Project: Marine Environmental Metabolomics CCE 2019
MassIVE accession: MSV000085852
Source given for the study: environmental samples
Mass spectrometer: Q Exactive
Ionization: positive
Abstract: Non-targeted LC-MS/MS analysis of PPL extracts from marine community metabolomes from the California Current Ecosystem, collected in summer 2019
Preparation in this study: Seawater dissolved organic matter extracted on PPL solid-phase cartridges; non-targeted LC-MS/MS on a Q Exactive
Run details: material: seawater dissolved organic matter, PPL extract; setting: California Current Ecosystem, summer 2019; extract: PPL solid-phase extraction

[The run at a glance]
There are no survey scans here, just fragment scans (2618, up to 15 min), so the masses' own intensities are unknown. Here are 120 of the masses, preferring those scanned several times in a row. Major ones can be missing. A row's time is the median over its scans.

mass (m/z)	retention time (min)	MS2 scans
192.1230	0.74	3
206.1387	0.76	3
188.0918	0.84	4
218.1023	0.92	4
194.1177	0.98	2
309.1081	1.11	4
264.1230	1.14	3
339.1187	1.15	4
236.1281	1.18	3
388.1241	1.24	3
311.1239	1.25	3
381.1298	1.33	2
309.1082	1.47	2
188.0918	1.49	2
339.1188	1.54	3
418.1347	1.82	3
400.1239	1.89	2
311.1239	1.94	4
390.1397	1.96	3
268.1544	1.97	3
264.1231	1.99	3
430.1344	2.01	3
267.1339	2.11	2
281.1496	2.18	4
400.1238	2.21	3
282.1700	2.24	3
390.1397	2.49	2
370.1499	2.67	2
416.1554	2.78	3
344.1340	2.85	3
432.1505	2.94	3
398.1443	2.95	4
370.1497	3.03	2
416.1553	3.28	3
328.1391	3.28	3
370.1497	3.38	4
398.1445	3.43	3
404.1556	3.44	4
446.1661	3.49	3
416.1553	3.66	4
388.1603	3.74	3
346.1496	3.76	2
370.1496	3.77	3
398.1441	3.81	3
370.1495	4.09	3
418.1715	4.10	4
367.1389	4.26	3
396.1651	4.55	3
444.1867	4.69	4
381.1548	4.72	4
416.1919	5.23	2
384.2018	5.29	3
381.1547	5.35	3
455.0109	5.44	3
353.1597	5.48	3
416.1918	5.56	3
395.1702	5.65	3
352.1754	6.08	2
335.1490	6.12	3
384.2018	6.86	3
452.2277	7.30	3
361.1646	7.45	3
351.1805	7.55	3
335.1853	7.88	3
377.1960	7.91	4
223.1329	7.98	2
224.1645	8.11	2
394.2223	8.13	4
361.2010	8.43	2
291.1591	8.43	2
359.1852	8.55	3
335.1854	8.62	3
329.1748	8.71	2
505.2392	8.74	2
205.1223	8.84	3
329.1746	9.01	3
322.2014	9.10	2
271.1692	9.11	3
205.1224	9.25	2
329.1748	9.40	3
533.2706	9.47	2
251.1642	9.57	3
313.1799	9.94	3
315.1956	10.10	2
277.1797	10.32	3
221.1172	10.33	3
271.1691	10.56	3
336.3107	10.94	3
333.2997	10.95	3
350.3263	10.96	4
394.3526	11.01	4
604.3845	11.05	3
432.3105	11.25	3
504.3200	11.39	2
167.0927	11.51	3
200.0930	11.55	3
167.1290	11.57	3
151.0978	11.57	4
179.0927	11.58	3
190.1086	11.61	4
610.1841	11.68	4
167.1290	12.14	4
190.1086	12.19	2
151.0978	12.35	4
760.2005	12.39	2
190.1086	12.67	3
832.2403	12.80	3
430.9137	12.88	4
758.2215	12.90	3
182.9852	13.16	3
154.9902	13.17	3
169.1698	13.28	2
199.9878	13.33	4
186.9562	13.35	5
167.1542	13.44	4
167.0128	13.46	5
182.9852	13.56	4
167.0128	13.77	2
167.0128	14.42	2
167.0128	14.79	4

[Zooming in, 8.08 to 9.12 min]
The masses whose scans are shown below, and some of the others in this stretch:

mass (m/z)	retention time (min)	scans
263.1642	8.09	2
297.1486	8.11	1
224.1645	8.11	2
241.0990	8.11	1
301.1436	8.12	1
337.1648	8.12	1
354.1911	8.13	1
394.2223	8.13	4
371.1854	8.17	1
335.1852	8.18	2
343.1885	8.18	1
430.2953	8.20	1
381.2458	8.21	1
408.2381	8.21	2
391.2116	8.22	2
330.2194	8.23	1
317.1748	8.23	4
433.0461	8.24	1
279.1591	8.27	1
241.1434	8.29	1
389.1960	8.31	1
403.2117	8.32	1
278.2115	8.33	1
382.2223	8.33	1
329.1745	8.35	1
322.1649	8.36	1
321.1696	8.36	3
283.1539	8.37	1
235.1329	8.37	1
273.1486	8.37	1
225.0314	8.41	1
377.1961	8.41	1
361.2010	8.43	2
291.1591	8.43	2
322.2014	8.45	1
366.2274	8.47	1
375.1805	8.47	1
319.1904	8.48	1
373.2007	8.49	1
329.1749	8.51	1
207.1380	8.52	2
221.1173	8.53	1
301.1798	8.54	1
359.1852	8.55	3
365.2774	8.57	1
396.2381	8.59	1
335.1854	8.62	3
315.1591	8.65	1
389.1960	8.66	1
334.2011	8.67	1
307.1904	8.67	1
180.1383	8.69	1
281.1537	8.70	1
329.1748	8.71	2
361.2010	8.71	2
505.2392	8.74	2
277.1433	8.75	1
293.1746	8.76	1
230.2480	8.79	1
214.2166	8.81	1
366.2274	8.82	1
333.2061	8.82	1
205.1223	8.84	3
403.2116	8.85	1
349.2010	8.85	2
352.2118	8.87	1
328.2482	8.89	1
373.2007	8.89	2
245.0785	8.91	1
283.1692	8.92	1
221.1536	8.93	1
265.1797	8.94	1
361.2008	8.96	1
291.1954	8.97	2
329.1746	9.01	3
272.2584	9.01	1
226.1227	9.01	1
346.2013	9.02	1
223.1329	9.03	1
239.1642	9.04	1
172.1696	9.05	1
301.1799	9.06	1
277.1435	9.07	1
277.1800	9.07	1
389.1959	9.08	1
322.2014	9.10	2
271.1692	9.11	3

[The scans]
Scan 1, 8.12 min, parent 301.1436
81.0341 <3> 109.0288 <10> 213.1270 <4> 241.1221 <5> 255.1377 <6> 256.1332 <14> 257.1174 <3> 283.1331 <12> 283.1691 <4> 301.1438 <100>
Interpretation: Composition C18H21O4+; not identified further. Confidence 0.99.
Peak assignments:
81.0341 = C5H5O+
109.0288 = C6H5O2+ (C12H16O2 lost)
257.1174 = C16H17O3+ (C2H4O lost)
283.1331 = C18H19O3+ (H2O lost)
301.1438 = C18H21O4+ (precursor)

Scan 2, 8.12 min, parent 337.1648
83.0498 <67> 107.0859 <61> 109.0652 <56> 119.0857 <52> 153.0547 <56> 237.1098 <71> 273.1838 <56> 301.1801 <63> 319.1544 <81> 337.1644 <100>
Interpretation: C18H25O6+; most likely C18H24O6 as [M+H]+. No structure assigned. Confidence 0.86.
Peak assignments:
83.0498 = C5H7O+
107.0859 = C8H11+
109.0652 = C7H9O+
119.0857 = C9H11+
153.0547 = C8H9O3+ (C10H16O3 lost)
319.1544 = C18H23O5+ (H2O lost)
337.1644 = C18H25O6+ (precursor)

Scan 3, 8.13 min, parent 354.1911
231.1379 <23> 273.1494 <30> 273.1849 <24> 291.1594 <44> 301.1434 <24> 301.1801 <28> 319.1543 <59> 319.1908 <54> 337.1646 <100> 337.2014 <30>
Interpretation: C18H28NO6+; most likely C18H24O6 as [M+NH4]+. No structure assigned. Confidence 0.97.
Peak assignments:
231.1379 = C15H19O2+ (C3H9NO4 lost)
273.1494 = C17H21O3+
291.1594 = C17H23O4+ (CH5NO2 lost)
319.1543 = C18H23O5+ (H2O + NH3 lost)

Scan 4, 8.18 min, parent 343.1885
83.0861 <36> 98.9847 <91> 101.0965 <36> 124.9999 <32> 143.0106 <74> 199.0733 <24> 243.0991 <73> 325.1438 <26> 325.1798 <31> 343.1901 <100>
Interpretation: [M+H]+ of C14H31O7P; a weak lead is bis(2-butoxyethyl) 2-hydroxyethyl phosphate, CCCCOCCOP(=O)(OCCO)OCCOCCCC or something close to it. Confidence 0.51.
Chance of each structure for C14H31O7P [M+H]+:
bis(2-butoxyethyl) 2-hydroxyethyl phosphate, CCCCOCCOP(=O)(OCCO)OCCOCCCC, p=0.23
not listed, p=0.77
Peak assignments:
83.0861 = C6H11+
98.9847 = H4O4P+
101.0965 = C6H13O+
124.9999 = C2H6O4P+
143.0106 = C2H8O5P+
199.0733 = C6H16O5P+ (C8H16O2 lost)
243.0991 = C8H20O6P+ (C6H12O lost)
343.1901 = C14H32O7P+ (precursor)

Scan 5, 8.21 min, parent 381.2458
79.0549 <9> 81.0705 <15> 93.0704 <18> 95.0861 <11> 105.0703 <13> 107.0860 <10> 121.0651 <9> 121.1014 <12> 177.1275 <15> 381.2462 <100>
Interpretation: Tentative formulas, best first: C22H37O3S+ 0.47. By mass alone: 121.1014 C9H13+, 121.0651 C8H9O+, 107.0860 C8H11+, 105.0703 C8H9+, 95.0861 C7H11+, 93.0704 C7H9+, 81.0705 C6H9+, 79.0549 C6H7+.

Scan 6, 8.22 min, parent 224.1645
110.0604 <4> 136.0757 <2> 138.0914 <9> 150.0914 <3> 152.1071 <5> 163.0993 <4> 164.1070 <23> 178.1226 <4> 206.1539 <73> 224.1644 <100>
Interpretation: C13H22NO2+; most likely C13H21NO2 as [M+H]+. No structure assigned. Confidence 0.85.
Peak assignments:
110.0604 = C6H8NO+ (C7H14O lost)
138.0914 = C8H12NO+ (C5H10O lost)
150.0914 = C9H12NO+ (C4H10O lost)
152.1071 = C9H14NO+ (C4H8O lost)
164.1070 = C10H14NO+ (C3H8O lost)
178.1226 = C11H16NO+ (C2H6O lost)
206.1539 = C13H20NO+ (H2O lost)
224.1644 = C13H22NO2+ (precursor)

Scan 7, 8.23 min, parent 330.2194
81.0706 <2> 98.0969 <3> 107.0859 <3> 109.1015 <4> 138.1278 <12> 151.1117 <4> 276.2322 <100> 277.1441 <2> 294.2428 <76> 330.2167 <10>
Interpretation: Mass differences fit HCl to 294.2428. By mass alone: 138.1278 C9H16N+.

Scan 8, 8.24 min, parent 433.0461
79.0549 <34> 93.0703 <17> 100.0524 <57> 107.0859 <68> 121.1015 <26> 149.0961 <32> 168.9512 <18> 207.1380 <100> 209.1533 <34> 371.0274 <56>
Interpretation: By mass alone: 149.0961 C10H13O+, 121.1015 C9H13+, 107.0859 C8H11+, 93.0703 C7H9+, 79.0549 C6H7+.

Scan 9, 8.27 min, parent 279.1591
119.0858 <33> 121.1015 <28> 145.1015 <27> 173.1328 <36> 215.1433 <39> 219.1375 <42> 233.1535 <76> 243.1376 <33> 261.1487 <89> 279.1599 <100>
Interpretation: C16H23O4+; most likely C16H22O4 as [M+H]+. No structure assigned. Confidence 0.89.
Peak assignments:
119.0858 = C9H11+ (C7H12O4 lost)
121.1015 = C9H13+ (C7H10O4 lost)
173.1328 = C13H17+ (C3H6O4 lost)
215.1433 = C15H19O+ (CH2O2 + H2O lost)
233.1535 = C15H21O2+ (CH2O2 lost)
261.1487 = C16H21O3+ (H2O lost)
279.1599 = C16H23O4+ (precursor)

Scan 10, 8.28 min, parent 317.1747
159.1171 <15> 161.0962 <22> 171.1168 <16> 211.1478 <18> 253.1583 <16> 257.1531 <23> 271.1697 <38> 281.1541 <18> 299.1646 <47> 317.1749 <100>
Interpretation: C19H25O4+; most likely C19H24O4 as [M+H]+. No structure assigned. Confidence 0.74.
Peak assignments:
159.1171 = C12H15+ (C7H10O4 lost)
161.0962 = C11H13O+ (C8H12O3 lost)
171.1168 = C13H15+ (C6H10O4 lost)
271.1697 = C18H23O2+ (CH2O2 lost)
281.1541 = C19H21O2+ (2 H2O lost)
299.1646 = C19H23O3+ (H2O lost)
317.1749 = C19H25O4+ (precursor)

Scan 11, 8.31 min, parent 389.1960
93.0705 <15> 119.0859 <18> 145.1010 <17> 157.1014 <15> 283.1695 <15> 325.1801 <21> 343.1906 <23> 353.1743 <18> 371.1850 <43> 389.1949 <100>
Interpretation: Composition C22H29O6+; not identified further. Confidence 1.00.
Chance of each structure for C22H28O6 [M+H]+:
Quassin, COC1=CC(C)C2CC3OC(=O)CC4C(C)=C(OC)C(=O)C(C2(C)C1=O)C34C, p=0.12
COC1=CC(C)C2CC3OC(=O)C=C4C(C)C5OCOC5C(C43C)C2(C)C1=O, p=0.04
not listed, p=0.84
Peak assignments:
93.0705 = C7H9+
119.0859 = C9H11+
157.1014 = C12H13+
283.1695 = C19H23O2+ (C3H6O4 lost)
325.1801 = C21H25O3+ (CH2O2 + H2O lost)
343.1906 = C21H27O4+ (CH2O2 lost)
389.1949 = C22H29O6+ (precursor)

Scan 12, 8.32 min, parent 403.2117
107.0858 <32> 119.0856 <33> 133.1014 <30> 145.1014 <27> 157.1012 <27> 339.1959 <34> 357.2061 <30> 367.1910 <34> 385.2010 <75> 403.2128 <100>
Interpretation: Composition C23H31O6+; not identified further. Confidence 1.00.
Peak assignments:
107.0858 = C8H11+
119.0856 = C9H11+
157.1012 = C12H13+
339.1959 = C22H27O3+ (CH2O2 + H2O lost)
357.2061 = C22H29O4+ (CH2O2 lost)
367.1910 = C23H27O4+ (2 H2O lost)
403.2128 = C23H31O6+ (precursor)

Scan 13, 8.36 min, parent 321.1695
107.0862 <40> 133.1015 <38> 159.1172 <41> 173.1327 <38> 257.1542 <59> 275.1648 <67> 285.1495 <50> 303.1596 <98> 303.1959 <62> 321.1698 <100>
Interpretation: C18H25O5+; most likely C18H24O5 as [M+H]+. No structure assigned. Confidence 0.89.
Peak assignments:
107.0862 = C8H11+
159.1172 = C12H15+ (C6H10O5 lost)
173.1327 = C13H17+ (C5H8O5 lost)
257.1542 = C17H21O2+ (CH2O2 + H2O lost)
275.1648 = C17H23O3+ (CH2O2 lost)
285.1495 = C18H21O3+ (2 H2O lost)
303.1596 = C18H23O4+ (H2O lost)
321.1698 = C18H25O5+ (precursor)

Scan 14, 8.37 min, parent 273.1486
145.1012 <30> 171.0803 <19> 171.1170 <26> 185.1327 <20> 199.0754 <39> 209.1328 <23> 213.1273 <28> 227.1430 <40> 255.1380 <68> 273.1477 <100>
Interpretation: Mass differences fit H2O to 255.1380, CH2O2 to 227.1430, C2H4O2 to 213.1273, CH2O2 + H2O to 209.1328. By mass alone: 171.1170 C13H15+.

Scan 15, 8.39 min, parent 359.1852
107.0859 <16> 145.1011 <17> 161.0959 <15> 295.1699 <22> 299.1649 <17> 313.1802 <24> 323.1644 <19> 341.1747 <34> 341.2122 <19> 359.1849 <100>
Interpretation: Composition C21H27O5+; not identified further. Confidence 1.00.
Peak assignments:
107.0859 = C8H11+
161.0959 = C11H13O+ (C10H14O4 lost)
295.1699 = C20H23O2+ (CH2O2 + H2O lost)
299.1649 = C19H23O3+ (C2H4O2 lost)
313.1802 = C20H25O3+ (CH2O2 lost)
323.1644 = C21H23O3+ (2 H2O lost)
359.1849 = C21H27O5+ (precursor)

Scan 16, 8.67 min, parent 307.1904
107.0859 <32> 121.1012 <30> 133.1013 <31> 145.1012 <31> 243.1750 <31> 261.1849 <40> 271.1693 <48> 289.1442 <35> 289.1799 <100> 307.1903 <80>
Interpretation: Composition C18H27O4+; not identified further. Confidence 1.00.
Peak assignments:
107.0859 = C8H11+
121.1012 = C9H13+ (C9H14O4 lost)
243.1750 = C17H23O+ (CH2O2 + H2O lost)
261.1849 = C17H25O2+ (CH2O2 lost)
271.1693 = C18H23O2+ (2 H2O lost)
289.1799 = C18H25O3+ (H2O lost)
307.1903 = C18H27O4+ (precursor)

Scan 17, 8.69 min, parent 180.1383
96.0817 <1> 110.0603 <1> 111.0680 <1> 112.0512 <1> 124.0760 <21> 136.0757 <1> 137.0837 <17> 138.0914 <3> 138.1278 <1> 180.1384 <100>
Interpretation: Composition C11H18NO+; not identified further. Confidence 1.00.
Peak assignments:
110.0603 = C6H8NO+ (C5H10 lost)
124.0760 = C7H10NO+ (C4H8 lost)
137.0837 = C8H11NO+•
138.0914 = C8H12NO+ (C3H6 lost)
180.1384 = C11H18NO+ (precursor)

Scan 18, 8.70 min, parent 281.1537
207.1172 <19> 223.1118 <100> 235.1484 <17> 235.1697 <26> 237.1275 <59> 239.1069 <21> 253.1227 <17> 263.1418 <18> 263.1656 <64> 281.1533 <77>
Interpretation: Composition C19H21O2+; not identified further. Confidence 0.98.
Peak assignments:
207.1172 = C16H15+ (C3H6O2 lost)
223.1118 = C16H15O+ (C3H6O lost)
235.1484 = C18H19+ (CH2O2 lost)
237.1275 = C17H17O+ (C2H4O lost)
239.1069 = C16H15O2+ (C3H6 lost)
253.1227 = C17H17O2+ (C2H4 lost)
281.1533 = C19H21O2+ (precursor)

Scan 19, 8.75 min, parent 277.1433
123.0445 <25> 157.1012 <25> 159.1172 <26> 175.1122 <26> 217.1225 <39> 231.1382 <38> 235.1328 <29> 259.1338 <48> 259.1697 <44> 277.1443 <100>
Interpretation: Composition C16H21O4+; not identified further. Confidence 1.00.
Peak assignments:
123.0445 = C7H7O2+ (C9H14O2 lost)
157.1012 = C12H13+ (C4H8O4 lost)
159.1172 = C12H15+ (C4H6O4 lost)
175.1122 = C12H15O+ (C4H6O3 lost)
217.1225 = C14H17O2+ (C2H4O2 lost)
231.1382 = C15H19O2+ (CH2O2 lost)
235.1328 = C14H19O3+ (C2H2O lost)
259.1338 = C16H19O3+ (H2O lost)
277.1443 = C16H21O4+ (precursor)

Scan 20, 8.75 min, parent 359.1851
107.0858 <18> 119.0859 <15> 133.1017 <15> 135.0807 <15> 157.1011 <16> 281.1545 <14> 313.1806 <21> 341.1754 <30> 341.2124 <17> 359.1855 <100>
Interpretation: Composition C21H27O5+; not identified further. Confidence 1.00.
Peak assignments:
107.0858 = C8H11+
119.0859 = C9H11+
135.0807 = C9H11O+
157.1011 = C12H13+
281.1545 = C19H21O2+ (C2H6O3 lost)
313.1806 = C20H25O3+ (CH2O2 lost)
341.1754 = C21H25O4+ (H2O lost)
359.1855 = C21H27O5+ (precursor)

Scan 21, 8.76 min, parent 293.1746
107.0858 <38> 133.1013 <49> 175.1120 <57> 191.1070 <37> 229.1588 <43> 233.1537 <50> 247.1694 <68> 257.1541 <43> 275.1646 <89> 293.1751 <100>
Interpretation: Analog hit: parthenolide | C=C1C(=O)OC2C1CCC(C)=CCCC1(C)OC21 | [M+H]+ | delta +44.0262 | +C2H4O. 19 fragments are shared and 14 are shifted. Likely C17H24O4, observed as [M+H]+. Treat the relationship as a lead only.
Peak assignments:
107.0858 = C8H11+ (C9H14O4 lost)
175.1120 = C12H15O+ (C5H10O3 lost)
191.1070 = C12H15O2+ (C5H10O2 lost)
229.1588 = C16H21O+ (CH2O2 + H2O lost)
233.1537 = C15H21O2+ (C2H4O2 lost)
247.1694 = C16H23O2+ (CH2O2 lost)
257.1541 = C17H21O2+ (2 H2O lost)
275.1646 = C17H23O3+ (H2O lost)
293.1751 = C17H25O4+ (precursor)

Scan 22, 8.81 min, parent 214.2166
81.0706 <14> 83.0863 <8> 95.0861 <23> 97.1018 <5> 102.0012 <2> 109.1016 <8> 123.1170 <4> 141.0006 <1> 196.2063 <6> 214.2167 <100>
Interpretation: C13H28NO+; most likely C13H27NO as [M+H]+. No structure assigned. Confidence 0.98.
Chance of each structure for C13H27NO [M+H]+:
2-aminotridec-4-en-1-ol, CCCCCCCCC=CCC(N)CO, p=0.23
13-aminotridecan-2-one, CC(=O)CCCCCCCCCCCN, p=0.13
11-(oxiran-2-yl)undecan-1-amine, NCCCCCCCCCCCC1CO1, p=0.08
not listed, p=0.56
Peak assignments:
81.0706 = C6H9+
83.0863 = C6H11+ (C7H17NO lost)
95.0861 = C7H11+
97.1018 = C7H13+ (C6H15NO lost)
109.1016 = C8H13+
196.2063 = C13H26N+ (H2O lost)
214.2167 = C13H28NO+ (precursor)

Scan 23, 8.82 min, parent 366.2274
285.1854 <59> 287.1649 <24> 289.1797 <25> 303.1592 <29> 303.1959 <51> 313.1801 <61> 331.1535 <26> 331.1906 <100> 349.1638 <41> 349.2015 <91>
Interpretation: C20H32NO5+; most likely C20H28O5 as [M+NH4]+. No structure assigned. Confidence 0.96.
Peak assignments:
285.1854 = C19H25O2+
287.1649 = C18H23O3+
303.1592 = C18H23O4+
303.1959 = C19H27O3+ (CH5NO2 lost)
313.1801 = C20H25O3+ (2 H2O + NH3 lost)
331.1906 = C20H27O4+ (H2O + NH3 lost)
349.2015 = C20H29O5+ (NH3 lost)

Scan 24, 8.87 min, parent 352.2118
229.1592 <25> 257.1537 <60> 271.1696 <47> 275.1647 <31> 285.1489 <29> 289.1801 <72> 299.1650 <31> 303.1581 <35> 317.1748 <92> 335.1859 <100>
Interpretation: C19H30NO5+; most likely C19H26O5 as [M+NH4]+. No structure assigned. Confidence 0.96.
Peak assignments:
229.1592 = C16H21O+ (C3H9NO4 lost)
257.1537 = C17H21O2+
271.1696 = C18H23O2+
275.1647 = C17H23O3+ (C2H7NO2 lost)
285.1489 = C18H21O3+
289.1801 = C18H25O3+ (CH5NO2 lost)
299.1650 = C19H23O3+ (2 H2O + NH3 lost)
317.1748 = C19H25O4+ (H2O + NH3 lost)
335.1859 = C19H27O5+ (NH3 lost)

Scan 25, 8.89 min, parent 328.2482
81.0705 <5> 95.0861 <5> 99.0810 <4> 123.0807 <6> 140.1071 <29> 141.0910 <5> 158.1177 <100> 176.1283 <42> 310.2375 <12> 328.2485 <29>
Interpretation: C18H33NO4, [M+H]+: CC(C)CC1NC(=O)CCCCCCCC(C)OC(=O)CC1O or an isomer (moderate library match).
Peak assignments:
123.0807 = C8H11O+
140.1071 = C8H14NO+ (C10H20O3 lost)
158.1177 = C8H16NO2+ (C10H18O2 lost)
176.1283 = C8H18NO3+ (C10H16O lost)
328.2485 = C18H34NO4+ (precursor)

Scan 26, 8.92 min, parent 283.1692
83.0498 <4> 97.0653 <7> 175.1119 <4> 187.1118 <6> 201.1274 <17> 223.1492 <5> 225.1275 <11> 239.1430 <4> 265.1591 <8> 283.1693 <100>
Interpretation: Composition C19H23O2+; not identified further. Confidence 1.00.
Peak assignments:
83.0498 = C5H7O+
97.0653 = C6H9O+ (C13H14O lost)
175.1119 = C12H15O+ (C7H8O lost)
187.1118 = C13H15O+ (C6H8O lost)
201.1274 = C14H17O+ (C5H6O lost)
223.1492 = C17H19+ (C2H4O2 lost)
225.1275 = C16H17O+ (C3H6O lost)
239.1430 = C17H19O+ (C2H4O lost)
265.1591 = C19H21O+ (H2O lost)
283.1693 = C19H23O2+ (precursor)

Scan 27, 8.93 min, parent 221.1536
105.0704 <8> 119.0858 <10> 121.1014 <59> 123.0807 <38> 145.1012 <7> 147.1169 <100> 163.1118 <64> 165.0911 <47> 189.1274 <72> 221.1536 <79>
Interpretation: Composition C14H21O2+; not identified further. Confidence 1.00.
Peak assignments:
105.0704 = C8H9+ (C6H12O2 lost)
119.0858 = C9H11+ (C5H10O2 lost)
121.1014 = C9H13+ (C5H8O2 lost)
123.0807 = C8H11O+ (C6H10O lost)
147.1169 = C11H15+ (C3H6O2 lost)
163.1118 = C11H15O+ (C3H6O lost)
165.0911 = C10H13O2+ (C4H8 lost)
189.1274 = C13H17O+ (CH4O lost)
221.1536 = C14H21O2+ (precursor)

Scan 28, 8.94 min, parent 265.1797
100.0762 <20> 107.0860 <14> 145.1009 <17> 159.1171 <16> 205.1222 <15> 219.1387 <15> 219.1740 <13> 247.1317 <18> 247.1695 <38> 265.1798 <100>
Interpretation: Composition C16H25O3+; not identified further. Confidence 1.00.
Peak assignments:
107.0860 = C8H11+ (C8H14O3 lost)
159.1171 = C12H15+ (C4H10O3 lost)
205.1222 = C13H17O2+ (C3H8O lost)
219.1387 = C14H19O2+ (C2H6O lost)
247.1695 = C16H23O2+ (H2O lost)
265.1798 = C16H25O3+ (precursor)

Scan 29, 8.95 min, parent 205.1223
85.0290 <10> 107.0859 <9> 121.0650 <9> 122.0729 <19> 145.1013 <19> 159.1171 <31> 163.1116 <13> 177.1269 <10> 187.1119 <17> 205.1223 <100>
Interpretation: Composition C13H17O2+; not identified further. Confidence 1.00.
Peak assignments:
85.0290 = C4H5O2+ (C9H12 lost)
107.0859 = C8H11+ (C5H6O2 lost)
121.0650 = C8H9O+ (C5H8O lost)
122.0729 = C8H10O+•
159.1171 = C12H15+ (CH2O2 lost)
163.1116 = C11H15O+ (C2H2O lost)
187.1119 = C13H15O+ (H2O lost)
205.1223 = C13H17O2+ (precursor)

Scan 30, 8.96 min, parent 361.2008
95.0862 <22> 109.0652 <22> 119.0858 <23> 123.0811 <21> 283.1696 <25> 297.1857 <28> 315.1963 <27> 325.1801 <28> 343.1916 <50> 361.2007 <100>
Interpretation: Composition C21H29O5+; not identified further. Confidence 1.00.
Peak assignments:
95.0862 = C7H11+
109.0652 = C7H9O+
119.0858 = C9H11+
123.0811 = C8H11O+
283.1696 = C19H23O2+ (C2H6O3 lost)
297.1857 = C20H25O2+ (CH2O2 + H2O lost)
315.1963 = C20H27O3+ (CH2O2 lost)
325.1801 = C21H25O3+ (2 H2O lost)
343.1916 = C21H27O4+ (H2O lost)
361.2007 = C21H29O5+ (precursor)

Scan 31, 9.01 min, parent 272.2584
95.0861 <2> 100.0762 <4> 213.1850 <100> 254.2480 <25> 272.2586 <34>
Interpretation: Composition C16H34NO2+; not identified further. Confidence 1.00.
Peak assignments:
213.1850 = C13H25O2+ (C3H9N lost)
254.2480 = C16H32NO+ (H2O lost)
272.2586 = C16H34NO2+ (precursor)

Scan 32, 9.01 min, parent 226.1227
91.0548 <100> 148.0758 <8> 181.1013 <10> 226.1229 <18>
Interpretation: Composition C15H16NO+; not identified further. Confidence 1.00.
Peak assignments:
91.0548 = C7H7+ (C8H9NO lost)
148.0758 = C9H10NO+ (C6H6 lost)
181.1013 = C14H13+ (CH3NO lost)
226.1229 = C15H16NO+ (precursor)

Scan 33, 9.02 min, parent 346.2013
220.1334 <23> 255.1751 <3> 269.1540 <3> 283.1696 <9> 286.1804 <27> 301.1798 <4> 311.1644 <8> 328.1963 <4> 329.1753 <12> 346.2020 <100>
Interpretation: Composition C20H28NO4+; not identified further. Confidence 1.00.
Peak assignments:
220.1334 = C13H18NO2+ (C7H10O2 lost)
255.1751 = C18H23O+ (C2H5NO3 lost)
269.1540 = C18H21O2+ (C2H7NO2 lost)
283.1696 = C19H23O2+ (CH5NO2 lost)
286.1804 = C18H24NO2+ (C2H4O2 lost)
311.1644 = C20H23O3+ (H2O + NH3 lost)
329.1753 = C20H25O4+ (NH3 lost)
346.2020 = C20H28NO4+ (precursor)

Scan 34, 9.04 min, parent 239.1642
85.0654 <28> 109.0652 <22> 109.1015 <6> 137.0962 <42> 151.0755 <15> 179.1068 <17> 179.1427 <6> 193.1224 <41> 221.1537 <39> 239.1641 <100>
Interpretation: C14H23O3+; most likely C14H22O3 as [M+H]+. No structure assigned. Confidence 0.98.
Peak assignments:
85.0654 = C5H9O+ (C9H14O2 lost)
109.0652 = C7H9O+ (C7H14O2 lost)
109.1015 = C8H13+ (C6H10O3 lost)
137.0962 = C9H13O+ (C5H10O2 lost)
151.0755 = C9H11O2+ (C5H12O lost)
179.1068 = C11H15O2+ (C3H8O lost)
179.1427 = C12H19O+ (C2H4O2 lost)
193.1224 = C12H17O2+ (C2H6O lost)
221.1537 = C14H21O2+ (H2O lost)
239.1641 = C14H23O3+ (precursor)

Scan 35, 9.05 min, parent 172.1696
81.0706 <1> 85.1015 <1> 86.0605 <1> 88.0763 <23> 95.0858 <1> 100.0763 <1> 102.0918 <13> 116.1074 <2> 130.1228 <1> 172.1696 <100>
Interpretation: C10H22NO+; most likely C10H21NO as [M+H]+. No structure assigned. Confidence 1.00.
Chance of each structure for C10H21NO [M+H]+:
Decanamide, CCCCCCCCCC(N)=O, p=0.20
not listed, p=0.80
Peak assignments:
88.0763 = C4H10NO+ (C6H12 lost)
100.0763 = C5H10NO+ (C5H12 lost)
102.0918 = C5H12NO+ (C5H10 lost)
116.1074 = C6H14NO+ (C4H8 lost)
172.1696 = C10H22NO+ (precursor)

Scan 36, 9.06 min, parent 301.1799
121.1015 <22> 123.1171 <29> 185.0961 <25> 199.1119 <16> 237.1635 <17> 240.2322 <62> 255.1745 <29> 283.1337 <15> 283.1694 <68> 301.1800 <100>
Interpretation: Composition C19H25O3+; not identified further. Confidence 1.00.
Peak assignments:
121.1015 = C9H13+ (C10H12O3 lost)
123.1171 = C9H15+ (C10H10O3 lost)
185.0961 = C13H13O+ (C6H12O2 lost)
199.1119 = C14H15O+ (C5H10O2 lost)
255.1745 = C18H23O+ (CH2O2 lost)
283.1694 = C19H23O2+ (H2O lost)
301.1800 = C19H25O3+ (precursor)

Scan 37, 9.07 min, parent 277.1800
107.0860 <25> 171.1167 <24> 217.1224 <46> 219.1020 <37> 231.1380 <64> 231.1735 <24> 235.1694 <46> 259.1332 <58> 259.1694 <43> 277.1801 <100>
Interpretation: Composition C17H25O3+; not identified further. Confidence 1.00.
Peak assignments:
107.0860 = C8H11+ (C9H14O3 lost)
171.1167 = C13H15+ (C4H10O3 lost)
217.1224 = C14H17O2+ (C3H8O lost)
219.1020 = C13H15O3+ (C4H10 lost)
231.1380 = C15H19O2+ (C2H6O lost)
235.1694 = C15H23O2+ (C2H2O lost)
259.1694 = C17H23O2+ (H2O lost)
277.1801 = C17H25O3+ (precursor)

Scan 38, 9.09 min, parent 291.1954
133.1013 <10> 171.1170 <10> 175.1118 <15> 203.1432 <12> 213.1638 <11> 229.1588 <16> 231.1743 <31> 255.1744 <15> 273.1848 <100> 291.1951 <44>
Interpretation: C18H27O3+; most likely C18H26O3 as [M+H]+. No structure assigned. Confidence 0.97.
Peak assignments:
171.1170 = C13H15+ (C5H12O3 lost)
175.1118 = C12H15O+ (C6H12O2 lost)
203.1432 = C14H19O+ (C4H8O2 lost)
213.1638 = C16H21+ (C2H6O3 lost)
229.1588 = C16H21O+ (C2H6O2 lost)
231.1743 = C16H23O+ (C2H4O2 lost)
255.1744 = C18H23O+ (2 H2O lost)
273.1848 = C18H25O2+ (H2O lost)
291.1951 = C18H27O3+ (precursor)

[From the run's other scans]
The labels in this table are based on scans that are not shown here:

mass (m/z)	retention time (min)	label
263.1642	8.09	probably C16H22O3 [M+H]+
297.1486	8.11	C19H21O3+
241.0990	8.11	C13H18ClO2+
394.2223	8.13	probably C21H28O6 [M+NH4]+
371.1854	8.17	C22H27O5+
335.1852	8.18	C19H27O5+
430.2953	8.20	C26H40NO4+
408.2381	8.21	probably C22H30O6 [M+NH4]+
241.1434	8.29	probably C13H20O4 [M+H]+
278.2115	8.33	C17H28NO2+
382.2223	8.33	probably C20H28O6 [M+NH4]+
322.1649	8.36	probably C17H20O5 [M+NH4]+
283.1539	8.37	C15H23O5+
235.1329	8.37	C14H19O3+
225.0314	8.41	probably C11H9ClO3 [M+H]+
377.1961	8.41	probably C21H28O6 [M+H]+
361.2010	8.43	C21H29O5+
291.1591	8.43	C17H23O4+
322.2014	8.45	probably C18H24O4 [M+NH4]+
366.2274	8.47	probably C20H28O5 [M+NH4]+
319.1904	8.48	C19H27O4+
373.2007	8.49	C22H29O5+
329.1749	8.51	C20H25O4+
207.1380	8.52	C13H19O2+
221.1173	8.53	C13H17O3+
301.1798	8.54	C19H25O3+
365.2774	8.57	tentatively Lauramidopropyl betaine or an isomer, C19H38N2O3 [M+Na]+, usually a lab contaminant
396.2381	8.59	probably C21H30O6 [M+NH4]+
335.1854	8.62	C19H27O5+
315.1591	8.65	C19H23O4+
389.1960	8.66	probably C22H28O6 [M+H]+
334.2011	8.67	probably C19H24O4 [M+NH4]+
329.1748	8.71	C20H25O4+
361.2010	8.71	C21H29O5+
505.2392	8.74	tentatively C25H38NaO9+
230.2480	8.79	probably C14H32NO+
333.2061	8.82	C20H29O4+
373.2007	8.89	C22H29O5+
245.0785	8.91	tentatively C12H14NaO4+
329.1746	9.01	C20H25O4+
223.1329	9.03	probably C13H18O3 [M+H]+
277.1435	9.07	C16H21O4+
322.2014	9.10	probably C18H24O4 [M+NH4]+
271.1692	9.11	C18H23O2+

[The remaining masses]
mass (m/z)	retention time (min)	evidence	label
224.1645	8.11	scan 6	probably C13H21NO2 [M+H]+
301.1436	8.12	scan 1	C18H21O4+
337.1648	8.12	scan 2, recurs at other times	probably C18H24O6 [M+H]+ (perhaps background, or a peak's tail)
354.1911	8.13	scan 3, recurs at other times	probably C18H24O6 [M+NH4]+ (perhaps background, or a peak's tail)
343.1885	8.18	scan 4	tentatively bis(2-butoxyethyl) 2-hydroxyethyl phosphate or an isomer, C14H31O7P [M+H]+, usually a lab contaminant
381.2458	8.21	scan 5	no label
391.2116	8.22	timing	probably [M+H]+ of the molecule that gives 408.2381 (C22H30O6)
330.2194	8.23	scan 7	no label
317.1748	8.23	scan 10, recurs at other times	probably C19H24O4 [M+H]+ (perhaps background, or a peak's tail)
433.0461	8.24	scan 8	no label
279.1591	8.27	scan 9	probably C16H22O4 [M+H]+
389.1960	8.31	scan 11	C22H29O6+
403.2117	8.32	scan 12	C23H31O6+
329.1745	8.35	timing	probably [M+H-2H2O]+ of the molecule that gives 382.2223 (C20H28O6)
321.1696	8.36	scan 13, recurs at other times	probably C18H24O5 [M+H]+ (perhaps background, or a peak's tail)
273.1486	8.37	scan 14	no label
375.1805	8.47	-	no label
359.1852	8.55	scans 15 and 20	C21H27O5+
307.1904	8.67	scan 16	C18H27O4+
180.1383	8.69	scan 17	C11H18NO+
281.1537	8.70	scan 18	C19H21O2+
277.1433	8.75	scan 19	C16H21O4+
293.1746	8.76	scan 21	probably C17H24O4 [M+H]+
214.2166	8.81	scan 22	probably C13H27NO [M+H]+
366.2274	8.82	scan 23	probably C20H28O5 [M+NH4]+
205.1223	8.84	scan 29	C13H17O2+
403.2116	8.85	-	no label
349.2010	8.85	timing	probably [M+H]+ of the molecule that gives 366.2274 (C20H28O5)
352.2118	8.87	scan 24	probably C19H26O5 [M+NH4]+
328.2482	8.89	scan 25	tentatively CC(C)CC1NC(=O)CCCCCCCC(C)OC(=O)CC1O or an isomer, C18H33NO4 [M+H]+
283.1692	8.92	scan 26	C19H23O2+
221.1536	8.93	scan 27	C14H21O2+
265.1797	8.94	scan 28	C16H25O3+
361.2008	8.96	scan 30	C21H29O5+
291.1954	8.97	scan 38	probably C18H26O3 [M+H]+
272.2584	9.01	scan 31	C16H34NO2+
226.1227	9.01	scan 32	C15H16NO+
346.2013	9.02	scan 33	C20H28NO4+
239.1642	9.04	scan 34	probably C14H22O3 [M+H]+
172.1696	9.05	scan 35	probably C10H21NO [M+H]+
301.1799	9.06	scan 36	C19H25O3+
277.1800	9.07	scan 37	C17H25O3+
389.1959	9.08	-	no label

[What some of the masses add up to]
- At 8.21 min, 2 masses probably come from one molecule, C22H30O6: 408.2381 [M+NH4]+ and 391.2116 [M+H]+.
- At 8.33 min, 2 masses probably come from one molecule, C20H28O6: 382.2223 [M+NH4]+ and 329.1745 [M+H-2H2O]+.
- At 8.82 min, 2 masses probably come from one molecule, C20H28O5: 366.2274 [M+NH4]+ and 349.2010 [M+H]+.